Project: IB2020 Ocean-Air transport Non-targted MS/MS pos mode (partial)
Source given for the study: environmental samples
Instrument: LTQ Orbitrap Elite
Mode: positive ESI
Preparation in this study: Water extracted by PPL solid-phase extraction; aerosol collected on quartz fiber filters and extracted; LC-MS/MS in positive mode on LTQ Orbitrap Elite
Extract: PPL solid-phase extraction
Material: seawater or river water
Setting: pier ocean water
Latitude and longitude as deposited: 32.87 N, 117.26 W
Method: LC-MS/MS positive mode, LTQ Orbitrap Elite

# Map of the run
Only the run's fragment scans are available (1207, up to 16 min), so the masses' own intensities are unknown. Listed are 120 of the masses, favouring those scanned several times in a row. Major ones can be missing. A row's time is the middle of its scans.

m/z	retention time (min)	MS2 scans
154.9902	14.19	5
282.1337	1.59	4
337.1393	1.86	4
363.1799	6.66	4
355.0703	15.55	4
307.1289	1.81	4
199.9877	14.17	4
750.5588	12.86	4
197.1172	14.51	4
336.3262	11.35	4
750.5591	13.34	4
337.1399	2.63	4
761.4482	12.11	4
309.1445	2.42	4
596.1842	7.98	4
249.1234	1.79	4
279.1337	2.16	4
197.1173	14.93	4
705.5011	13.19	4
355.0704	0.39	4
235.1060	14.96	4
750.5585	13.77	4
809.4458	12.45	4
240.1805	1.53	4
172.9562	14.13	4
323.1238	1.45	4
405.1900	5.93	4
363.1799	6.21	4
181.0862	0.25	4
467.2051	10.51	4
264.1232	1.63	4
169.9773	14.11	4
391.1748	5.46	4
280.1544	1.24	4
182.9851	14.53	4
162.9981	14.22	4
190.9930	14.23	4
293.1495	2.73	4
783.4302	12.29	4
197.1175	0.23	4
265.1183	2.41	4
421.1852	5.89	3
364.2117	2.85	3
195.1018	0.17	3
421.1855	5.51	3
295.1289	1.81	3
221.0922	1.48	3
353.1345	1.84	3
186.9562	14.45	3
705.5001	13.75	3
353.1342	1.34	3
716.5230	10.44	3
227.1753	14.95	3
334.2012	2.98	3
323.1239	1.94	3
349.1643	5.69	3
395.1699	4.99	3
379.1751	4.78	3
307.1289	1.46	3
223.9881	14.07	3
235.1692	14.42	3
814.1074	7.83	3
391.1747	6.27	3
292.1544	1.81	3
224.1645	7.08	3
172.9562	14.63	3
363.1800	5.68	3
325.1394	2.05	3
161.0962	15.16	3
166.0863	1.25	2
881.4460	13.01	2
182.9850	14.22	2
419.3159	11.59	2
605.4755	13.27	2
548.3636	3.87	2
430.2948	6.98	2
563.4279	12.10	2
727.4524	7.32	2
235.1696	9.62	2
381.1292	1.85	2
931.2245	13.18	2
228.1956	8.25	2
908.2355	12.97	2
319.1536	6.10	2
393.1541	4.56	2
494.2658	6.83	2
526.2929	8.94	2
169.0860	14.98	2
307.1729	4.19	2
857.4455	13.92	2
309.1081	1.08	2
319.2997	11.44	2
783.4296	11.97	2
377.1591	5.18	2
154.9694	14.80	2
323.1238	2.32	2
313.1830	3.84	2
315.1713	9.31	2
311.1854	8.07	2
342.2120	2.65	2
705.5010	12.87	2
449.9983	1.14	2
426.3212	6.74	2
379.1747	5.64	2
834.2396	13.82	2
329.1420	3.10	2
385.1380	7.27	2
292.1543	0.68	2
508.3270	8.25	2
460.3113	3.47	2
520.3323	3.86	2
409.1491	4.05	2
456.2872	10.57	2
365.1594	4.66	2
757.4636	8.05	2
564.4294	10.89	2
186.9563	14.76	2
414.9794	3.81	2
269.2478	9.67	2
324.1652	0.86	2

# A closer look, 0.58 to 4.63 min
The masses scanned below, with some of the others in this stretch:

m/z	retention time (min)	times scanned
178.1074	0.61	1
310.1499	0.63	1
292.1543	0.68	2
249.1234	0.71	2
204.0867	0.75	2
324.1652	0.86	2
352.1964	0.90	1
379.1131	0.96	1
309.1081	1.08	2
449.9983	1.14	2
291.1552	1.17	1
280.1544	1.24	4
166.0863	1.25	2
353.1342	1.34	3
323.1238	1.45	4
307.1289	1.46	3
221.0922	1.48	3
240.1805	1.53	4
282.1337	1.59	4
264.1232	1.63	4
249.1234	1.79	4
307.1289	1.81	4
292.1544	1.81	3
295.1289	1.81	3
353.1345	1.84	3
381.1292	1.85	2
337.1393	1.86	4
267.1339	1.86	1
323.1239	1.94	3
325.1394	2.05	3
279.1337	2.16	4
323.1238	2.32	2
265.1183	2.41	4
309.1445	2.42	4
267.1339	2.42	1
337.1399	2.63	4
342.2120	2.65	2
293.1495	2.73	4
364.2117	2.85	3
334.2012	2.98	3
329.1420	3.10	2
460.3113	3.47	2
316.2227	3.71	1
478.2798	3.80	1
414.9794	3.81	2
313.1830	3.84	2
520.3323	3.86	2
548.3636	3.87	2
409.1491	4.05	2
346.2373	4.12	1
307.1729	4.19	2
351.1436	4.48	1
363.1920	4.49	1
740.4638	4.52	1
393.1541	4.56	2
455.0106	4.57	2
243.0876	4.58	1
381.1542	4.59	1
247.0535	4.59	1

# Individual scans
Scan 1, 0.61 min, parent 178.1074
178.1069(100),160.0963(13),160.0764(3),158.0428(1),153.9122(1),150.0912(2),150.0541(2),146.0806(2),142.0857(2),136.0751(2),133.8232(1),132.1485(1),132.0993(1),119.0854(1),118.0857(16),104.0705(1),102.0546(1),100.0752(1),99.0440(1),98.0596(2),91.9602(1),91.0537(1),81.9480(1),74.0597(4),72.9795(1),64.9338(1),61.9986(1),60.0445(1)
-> Likely formula C7H15NO4 ([M+H]+, ion C7H16NO4+). Estimated probability 0.95.
Peak assignments:
m/z 178.1069 C7H16NO4+ precursor
m/z 160.0963 C7H14NO3+ loss of H2O
m/z 146.0806 C6H12NO3+ loss of CH4O
m/z 142.0857 C7H12NO2+ loss of 2 H2O
m/z 118.0857 C5H12NO2+ loss of C2H4O2
m/z 104.0705 C4H10NO2+ loss of C3H6O2
m/z 102.0546 C4H8NO2+ loss of C3H8O2
m/z 100.0752 C5H10NO+ loss of C2H6O3
m/z 99.0440 C5H7O2+
m/z 98.0596 C5H8NO+
m/z 74.0597 C3H8NO+ loss of C4H8O3

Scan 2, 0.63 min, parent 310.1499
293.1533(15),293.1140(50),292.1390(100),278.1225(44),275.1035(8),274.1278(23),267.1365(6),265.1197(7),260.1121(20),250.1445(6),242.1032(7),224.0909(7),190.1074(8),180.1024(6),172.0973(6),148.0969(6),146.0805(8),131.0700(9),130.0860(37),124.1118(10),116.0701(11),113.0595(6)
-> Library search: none. No formula scored well. Neutral losses: H2O to 292.1390, CH4O to 278.1225, 2 H2O to 274.1278, C6H12O6 to 130.0860. Low-mass fragments fit 148.0969 C6H14NO3+, 146.0805 C6H12NO3+, 131.0700 C6H11O3+, 130.0860 C6H12NO2+, 116.0701 C5H10NO2+, 113.0595 C6H9O2+.

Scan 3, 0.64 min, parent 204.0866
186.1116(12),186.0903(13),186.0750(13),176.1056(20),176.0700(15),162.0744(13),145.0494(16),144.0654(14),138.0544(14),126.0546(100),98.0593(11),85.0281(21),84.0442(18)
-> The ion is C8H14NO5+. Estimated probability 1.00. Likely class: Organooxygen compounds.
Peak assignments:
m/z 186.0750 C8H12NO4+ loss of H2O
m/z 145.0494 C6H9O4+ loss of C2H5NO
m/z 144.0654 C6H10NO3+ loss of C2H4O2
m/z 138.0544 C7H8NO2+
m/z 126.0546 C6H8NO2+ loss of C2H6O3
m/z 98.0593 C5H8NO+ loss of C3H6O4
m/z 85.0281 C4H5O2+ loss of C4H9NO3
m/z 84.0442 C4H6NO+ loss of C4H8O4

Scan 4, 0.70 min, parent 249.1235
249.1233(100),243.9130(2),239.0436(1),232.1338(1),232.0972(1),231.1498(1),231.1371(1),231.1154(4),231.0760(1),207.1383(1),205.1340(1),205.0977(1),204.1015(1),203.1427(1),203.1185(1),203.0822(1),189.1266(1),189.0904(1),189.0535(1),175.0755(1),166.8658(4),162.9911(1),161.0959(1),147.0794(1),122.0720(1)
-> Tentative composition C13H17N2O3+.

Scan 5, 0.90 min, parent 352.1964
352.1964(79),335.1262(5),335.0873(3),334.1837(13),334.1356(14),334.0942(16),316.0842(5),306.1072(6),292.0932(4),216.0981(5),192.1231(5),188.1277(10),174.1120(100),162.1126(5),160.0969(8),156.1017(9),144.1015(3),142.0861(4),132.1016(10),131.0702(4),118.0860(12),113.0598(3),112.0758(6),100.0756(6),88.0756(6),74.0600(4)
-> The ion is C15H30NO8+. Estimated probability 0.97. Likely class: Organooxygen compounds.
Peak assignments:
m/z 352.1964 C15H30NO8+ precursor
m/z 192.1231 C8H18NO4+ loss of C7H12O4
m/z 188.1277 C9H18NO3+ loss of C6H12O5
m/z 174.1120 C8H16NO3+ loss of C7H14O5
m/z 162.1126 C7H16NO3+ loss of C8H14O5
m/z 160.0969 C7H14NO3+ loss of C8H16O5
m/z 156.1017 C8H14NO2+ loss of C7H16O6
m/z 142.0861 C7H12NO2+
m/z 132.1016 C6H14NO2+
m/z 118.0860 C5H12NO2+
m/z 112.0758 C6H10NO+
m/z 100.0756 C5H10NO+
m/z 88.0756 C4H10NO+

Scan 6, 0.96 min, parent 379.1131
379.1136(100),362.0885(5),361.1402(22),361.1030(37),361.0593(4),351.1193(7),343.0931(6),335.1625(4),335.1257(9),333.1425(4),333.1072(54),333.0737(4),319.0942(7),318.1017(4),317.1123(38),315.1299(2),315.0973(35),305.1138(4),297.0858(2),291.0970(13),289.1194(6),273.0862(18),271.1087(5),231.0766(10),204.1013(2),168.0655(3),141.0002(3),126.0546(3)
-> Likely formula C17H18N2O8 ([M+H]+, ion C17H19N2O8+). Estimated probability 0.94.
Peak assignments:
m/z 379.1136 C17H19N2O8+ precursor
m/z 361.1030 C17H17N2O7+ loss of H2O
m/z 333.1072 C16H17N2O6+ loss of CH2O2
m/z 317.1123 C16H17N2O5+ loss of CH2O3
m/z 315.0973 C16H15N2O5+ loss of CH2O2 + H2O
m/z 297.0858 C16H13N2O4+
m/z 291.0970 C14H15N2O5+ loss of C3H4O3
m/z 273.0862 C14H13N2O4+ loss of C3H6O4
m/z 231.0766 C12H11N2O3+ loss of C5H8O5
m/z 204.1013 C12H14NO2+ loss of C5H5NO6
m/z 168.0655 C8H10NO3+
m/z 126.0546 C6H8NO2+

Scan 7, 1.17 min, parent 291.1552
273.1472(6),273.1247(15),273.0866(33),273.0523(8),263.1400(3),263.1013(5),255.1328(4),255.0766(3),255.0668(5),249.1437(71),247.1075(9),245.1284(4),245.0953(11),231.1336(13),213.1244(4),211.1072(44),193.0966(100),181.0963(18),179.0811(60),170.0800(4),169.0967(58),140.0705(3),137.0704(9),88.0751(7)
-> Likely formula C12H22N2O6 ([M+H]+, ion C12H23N2O6+). Estimated probability 0.94.
Peak assignments:
m/z 255.1328 C12H19N2O4+ loss of 2 H2O
m/z 249.1437 C10H21N2O5+ loss of C2H2O
m/z 231.1336 C10H19N2O4+ loss of C2H4O2
m/z 211.1072 C10H15N2O3+
m/z 193.0966 C10H13N2O2+
m/z 181.0963 C9H13N2O2+
m/z 179.0811 C9H11N2O2+
m/z 169.0967 C8H13N2O2+ loss of C4H10O4
m/z 137.0704 C7H9N2O+
m/z 88.0751 C4H10NO+

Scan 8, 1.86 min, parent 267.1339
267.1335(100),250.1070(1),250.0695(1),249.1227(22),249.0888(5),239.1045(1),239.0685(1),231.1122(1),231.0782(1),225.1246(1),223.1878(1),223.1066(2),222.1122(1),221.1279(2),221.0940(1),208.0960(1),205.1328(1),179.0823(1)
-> The ion is C13H19N2O4+. Estimated probability 0.99.
Peak assignments:
m/z 267.1335 C13H19N2O4+ precursor
m/z 250.1070 C13H16NO4+ loss of NH3
m/z 249.1227 C13H17N2O3+ loss of H2O
m/z 223.1066 C11H15N2O3+ loss of C2H4O
m/z 221.1279 C12H17N2O2+ loss of CH2O2

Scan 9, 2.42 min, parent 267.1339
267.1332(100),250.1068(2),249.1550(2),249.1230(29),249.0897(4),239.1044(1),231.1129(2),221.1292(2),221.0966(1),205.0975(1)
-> The ion is C13H19N2O4+. Estimated probability 0.99.
Peak assignments:
m/z 267.1332 C13H19N2O4+ precursor
m/z 250.1068 C13H16NO4+ loss of NH3
m/z 249.1230 C13H17N2O3+ loss of H2O
m/z 231.1129 C13H15N2O2+ loss of 2 H2O
m/z 205.0975 C11H13N2O2+ loss of C2H6O2

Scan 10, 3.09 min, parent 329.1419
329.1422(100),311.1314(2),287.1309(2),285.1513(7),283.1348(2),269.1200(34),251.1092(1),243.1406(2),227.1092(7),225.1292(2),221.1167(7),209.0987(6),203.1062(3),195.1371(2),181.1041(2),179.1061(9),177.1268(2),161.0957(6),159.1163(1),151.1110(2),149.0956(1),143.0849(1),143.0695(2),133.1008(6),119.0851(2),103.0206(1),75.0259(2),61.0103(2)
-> Formula C16H24O5S ([M+H]+), rings plus double bonds: 5. No structure assigned.
Peak assignments:
m/z 329.1422 C16H25O5S+ precursor
m/z 287.1309 C14H23O4S+ loss of C2H2O
m/z 285.1513 C15H25O3S+ loss of CO2
m/z 283.1348 C15H23O3S+ loss of CH2O2
m/z 269.1200 C14H21O3S+ loss of C2H4O2
m/z 243.1406 C13H23O2S+ loss of C3H2O3
m/z 227.1092 C12H19O2S+ loss of C4H6O3
m/z 225.1292 C13H21OS+ loss of C3H4O4
m/z 221.1167 C13H17O3+ loss of C3H8O2S
m/z 209.0987 C12H17OS+ loss of C4H8O4
m/z 203.1062 C13H15O2+
m/z 195.1371 C12H19O2+ loss of C4H6O3S
m/z 181.1041 C11H17S+ loss of C5H8O5
m/z 179.1061 C11H15O2+ loss of C5H10O3S
m/z 177.1268 C12H17O+ loss of C4H8O4S
m/z 161.0957 C11H13O+ loss of C5H12O4S
m/z 151.1110 C10H15O+ loss of C6H10O4S
m/z 143.0695 C7H11O3+ loss of C9H14O2S
m/z 133.1008 C10H13+ loss of C6H12O5S
m/z 119.0851 C9H11+
m/z 75.0259 C3H7S+
m/z 61.0103 C2H5S+

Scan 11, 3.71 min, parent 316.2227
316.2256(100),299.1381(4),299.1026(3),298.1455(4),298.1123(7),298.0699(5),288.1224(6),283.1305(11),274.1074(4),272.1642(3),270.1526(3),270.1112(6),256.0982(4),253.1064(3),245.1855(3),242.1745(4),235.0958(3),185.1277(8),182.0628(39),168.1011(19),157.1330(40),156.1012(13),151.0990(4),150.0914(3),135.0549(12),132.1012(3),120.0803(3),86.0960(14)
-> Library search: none. No formula scored well. Low-mass fragments fit 157.1330 C8H17N2O+, 156.1012 C8H14NO2+, 132.1012 C6H14NO2+, 120.0803 C8H10N+, 86.0960 C5H12N+. Often a marker: 86.0960 (leucine or isoleucine immonium); isomers are possible.

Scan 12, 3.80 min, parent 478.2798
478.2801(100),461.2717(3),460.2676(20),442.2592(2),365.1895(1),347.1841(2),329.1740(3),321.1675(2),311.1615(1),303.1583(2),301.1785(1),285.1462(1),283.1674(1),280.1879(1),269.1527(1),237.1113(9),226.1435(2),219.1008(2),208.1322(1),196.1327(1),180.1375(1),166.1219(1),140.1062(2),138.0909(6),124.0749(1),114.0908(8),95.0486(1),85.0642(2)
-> The ion is C26H40NO7+. Estimated probability 0.99.
Peak assignments:
m/z 478.2801 C26H40NO7+ precursor
m/z 460.2676 C26H38NO6+ loss of H2O
m/z 347.1841 C20H27O5+ loss of C6H13NO2
m/z 329.1740 C20H25O4+ loss of C6H15NO3
m/z 321.1675 C18H25O5+ loss of C8H15NO2
m/z 303.1583 C18H23O4+ loss of C8H17NO3
m/z 269.1527 C18H21O2+
m/z 237.1113 C13H17O4+
m/z 226.1435 C12H20NO3+
m/z 219.1008 C13H15O3+
m/z 196.1327 C11H18NO2+
m/z 180.1375 C11H18NO+
m/z 166.1219 C10H16NO+
m/z 140.1062 C8H14NO+
m/z 138.0909 C8H12NO+
m/z 124.0749 C7H10NO+
m/z 114.0908 C6H12NO+
m/z 95.0486 C6H7O+
m/z 85.0642 C5H9O+

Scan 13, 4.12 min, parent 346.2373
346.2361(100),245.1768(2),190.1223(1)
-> The ion is C21H32NO3+. Estimated probability 0.98.
Peak assignments:
m/z 346.2361 C21H32NO3+ precursor
m/z 245.1768 C16H23NO+•
m/z 190.1223 C12H16NO+ loss of C9H16O2

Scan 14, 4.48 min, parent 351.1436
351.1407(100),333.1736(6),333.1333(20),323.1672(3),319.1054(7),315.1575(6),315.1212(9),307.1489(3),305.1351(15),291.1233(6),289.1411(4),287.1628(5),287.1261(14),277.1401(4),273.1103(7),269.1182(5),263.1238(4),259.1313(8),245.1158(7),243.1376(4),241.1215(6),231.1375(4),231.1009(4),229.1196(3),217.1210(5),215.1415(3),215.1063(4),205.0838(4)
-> Likely formula C18H22O7 ([M+H]+, ion C18H23O7+). Estimated probability 0.88.
Peak assignments:
m/z 351.1407 C18H23O7+ precursor
m/z 333.1333 C18H21O6+ loss of H2O
m/z 315.1212 C18H19O5+ loss of 2 H2O
m/z 287.1261 C17H19O4+ loss of CH2O2 + H2O
m/z 273.1103 C16H17O4+ loss of C2H6O3
m/z 259.1313 C16H19O3+ loss of C2H4O4
m/z 245.1158 C15H17O3+ loss of C3H6O4
m/z 243.1376 C16H19O2+ loss of C2H4O5
m/z 241.1215 C16H17O2+ loss of C2H6O5
m/z 231.1375 C15H19O2+ loss of C3H4O5
m/z 231.1009 C14H15O3+ loss of C4H8O4
m/z 217.1210 C14H17O2+ loss of C4H6O5
m/z 215.1415 C15H19O+ loss of C3H4O6
m/z 215.1063 C14H15O2+ loss of C4H8O5

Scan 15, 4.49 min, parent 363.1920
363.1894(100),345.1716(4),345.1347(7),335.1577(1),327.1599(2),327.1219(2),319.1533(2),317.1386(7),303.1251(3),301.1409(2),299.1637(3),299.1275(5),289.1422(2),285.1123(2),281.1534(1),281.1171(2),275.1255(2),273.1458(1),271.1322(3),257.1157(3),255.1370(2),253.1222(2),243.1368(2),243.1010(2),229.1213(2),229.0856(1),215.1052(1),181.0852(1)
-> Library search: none. No formula scored well.

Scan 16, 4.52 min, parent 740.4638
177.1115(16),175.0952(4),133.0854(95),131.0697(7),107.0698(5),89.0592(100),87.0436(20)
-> [M+NH4]+ of C32H66O17, probably HO-PEG16-OH, OCCOCCOCCOCCOCCOCCOCCOCCOCCOCCOCCOCCOCCOCCOCCOCCO. Estimated probability 0.84. Likely class: Organooxygen compounds.
Peak assignments:
m/z 177.1115 C8H17O4+
m/z 133.0854 C6H13O3+
m/z 131.0697 C6H11O3+
m/z 107.0698 C4H11O3+
m/z 89.0592 C4H9O2+
m/z 87.0436 C4H7O2+
Possible structures for C32H66O17 [M+NH4]+ (probability):
84% HO-PEG16-OH, OCCOCCOCCOCCOCCOCCOCCOCCOCCOCCOCCOCCOCCOCCOCCOCCO
16% none of these

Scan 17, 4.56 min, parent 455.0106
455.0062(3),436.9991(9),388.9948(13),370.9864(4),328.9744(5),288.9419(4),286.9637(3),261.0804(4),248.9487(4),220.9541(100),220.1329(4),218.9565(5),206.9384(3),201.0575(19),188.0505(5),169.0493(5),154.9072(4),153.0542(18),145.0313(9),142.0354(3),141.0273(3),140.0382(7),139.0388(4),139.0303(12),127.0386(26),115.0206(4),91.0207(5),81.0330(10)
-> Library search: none. No formula scored well. Low-mass fragments fit 169.0493 C8H9O4+, 153.0542 C8H9O3+, 127.0386 C6H7O3+, 81.0330 C5H5O+.

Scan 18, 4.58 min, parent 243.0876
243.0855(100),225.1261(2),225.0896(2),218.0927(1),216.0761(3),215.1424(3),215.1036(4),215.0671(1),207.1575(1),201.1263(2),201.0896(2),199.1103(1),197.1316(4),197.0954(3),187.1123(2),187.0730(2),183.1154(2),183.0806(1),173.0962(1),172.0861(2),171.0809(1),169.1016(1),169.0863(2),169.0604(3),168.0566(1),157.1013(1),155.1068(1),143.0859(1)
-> Tentative composition C12H11N4O2+. This scan alone may not settle the call.

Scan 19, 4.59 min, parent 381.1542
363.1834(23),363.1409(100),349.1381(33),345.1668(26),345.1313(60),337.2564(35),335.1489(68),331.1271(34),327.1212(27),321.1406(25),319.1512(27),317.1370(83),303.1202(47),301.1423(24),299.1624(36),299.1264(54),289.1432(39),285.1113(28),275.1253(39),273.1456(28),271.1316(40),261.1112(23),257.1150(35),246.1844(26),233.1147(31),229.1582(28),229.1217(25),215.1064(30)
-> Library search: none. No formula scored well. Neutral losses: 2 H2O to 345.1313, 3 H2O to 327.1212, CH2O2 + H2O to 317.1370.

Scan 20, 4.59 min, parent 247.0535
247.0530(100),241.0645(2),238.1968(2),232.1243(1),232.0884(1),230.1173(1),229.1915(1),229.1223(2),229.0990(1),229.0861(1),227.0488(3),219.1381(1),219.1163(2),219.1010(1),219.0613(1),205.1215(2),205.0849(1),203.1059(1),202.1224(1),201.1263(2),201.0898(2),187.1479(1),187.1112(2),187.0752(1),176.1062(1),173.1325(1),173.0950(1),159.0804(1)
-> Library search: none. No formula scored well.

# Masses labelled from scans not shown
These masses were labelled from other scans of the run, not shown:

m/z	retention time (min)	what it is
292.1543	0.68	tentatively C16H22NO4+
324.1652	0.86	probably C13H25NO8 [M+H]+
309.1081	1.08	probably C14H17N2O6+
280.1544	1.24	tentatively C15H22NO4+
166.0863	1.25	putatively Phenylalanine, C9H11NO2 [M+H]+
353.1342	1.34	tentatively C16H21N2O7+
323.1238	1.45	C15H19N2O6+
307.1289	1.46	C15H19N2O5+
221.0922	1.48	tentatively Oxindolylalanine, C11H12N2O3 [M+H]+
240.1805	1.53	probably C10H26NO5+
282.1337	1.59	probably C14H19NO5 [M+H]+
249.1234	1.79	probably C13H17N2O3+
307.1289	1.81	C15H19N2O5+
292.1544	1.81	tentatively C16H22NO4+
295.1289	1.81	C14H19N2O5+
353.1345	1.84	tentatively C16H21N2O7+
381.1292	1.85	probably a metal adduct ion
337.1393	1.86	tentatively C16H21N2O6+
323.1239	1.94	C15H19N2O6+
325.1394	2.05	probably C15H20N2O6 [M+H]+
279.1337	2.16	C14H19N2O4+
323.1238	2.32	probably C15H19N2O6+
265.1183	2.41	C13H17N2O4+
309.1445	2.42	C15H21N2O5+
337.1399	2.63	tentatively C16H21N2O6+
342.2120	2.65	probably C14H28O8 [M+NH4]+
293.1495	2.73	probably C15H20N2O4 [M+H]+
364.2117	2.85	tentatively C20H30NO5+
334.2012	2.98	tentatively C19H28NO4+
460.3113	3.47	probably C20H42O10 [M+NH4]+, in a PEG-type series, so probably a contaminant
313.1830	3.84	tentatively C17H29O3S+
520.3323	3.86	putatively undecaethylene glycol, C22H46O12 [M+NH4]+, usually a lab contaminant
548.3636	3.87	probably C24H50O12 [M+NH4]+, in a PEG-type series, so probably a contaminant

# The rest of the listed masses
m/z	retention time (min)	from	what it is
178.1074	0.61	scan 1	probably C7H15NO4 [M+H]+
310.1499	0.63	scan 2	unassigned
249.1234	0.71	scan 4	tentatively C13H17N2O3+
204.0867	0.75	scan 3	C8H14NO5+
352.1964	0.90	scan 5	C15H30NO8+
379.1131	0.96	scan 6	probably C17H18N2O8 [M+H]+
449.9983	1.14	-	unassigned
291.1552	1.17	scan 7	probably C12H22N2O6 [M+H]+
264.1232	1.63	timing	probably [M+H-H2O]+ of the molecule that gives 282.1337 (C14H19NO5)
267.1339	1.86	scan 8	C13H19N2O4+
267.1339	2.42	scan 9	C13H19N2O4+
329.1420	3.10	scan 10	probably C16H24O5S [M+H]+
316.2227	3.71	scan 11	unassigned
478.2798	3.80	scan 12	C26H40NO7+
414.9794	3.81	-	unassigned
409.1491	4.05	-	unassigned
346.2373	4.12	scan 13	C21H32NO3+
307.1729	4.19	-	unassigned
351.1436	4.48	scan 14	probably C18H22O7 [M+H]+
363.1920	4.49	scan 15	unassigned
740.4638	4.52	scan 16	likely HO-PEG16-OH, C32H66O17 [M+NH4]+, usually a lab contaminant
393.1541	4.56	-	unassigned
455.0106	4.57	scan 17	unassigned
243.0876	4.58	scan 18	tentatively C12H11N4O2+
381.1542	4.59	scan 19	unassigned
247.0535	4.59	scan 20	unassigned

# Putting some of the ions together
- At 1.59 min, 2 masses probably come from one molecule, C14H19NO5: 282.1337 [M+H]+ and 264.1232 [M+H-H2O]+.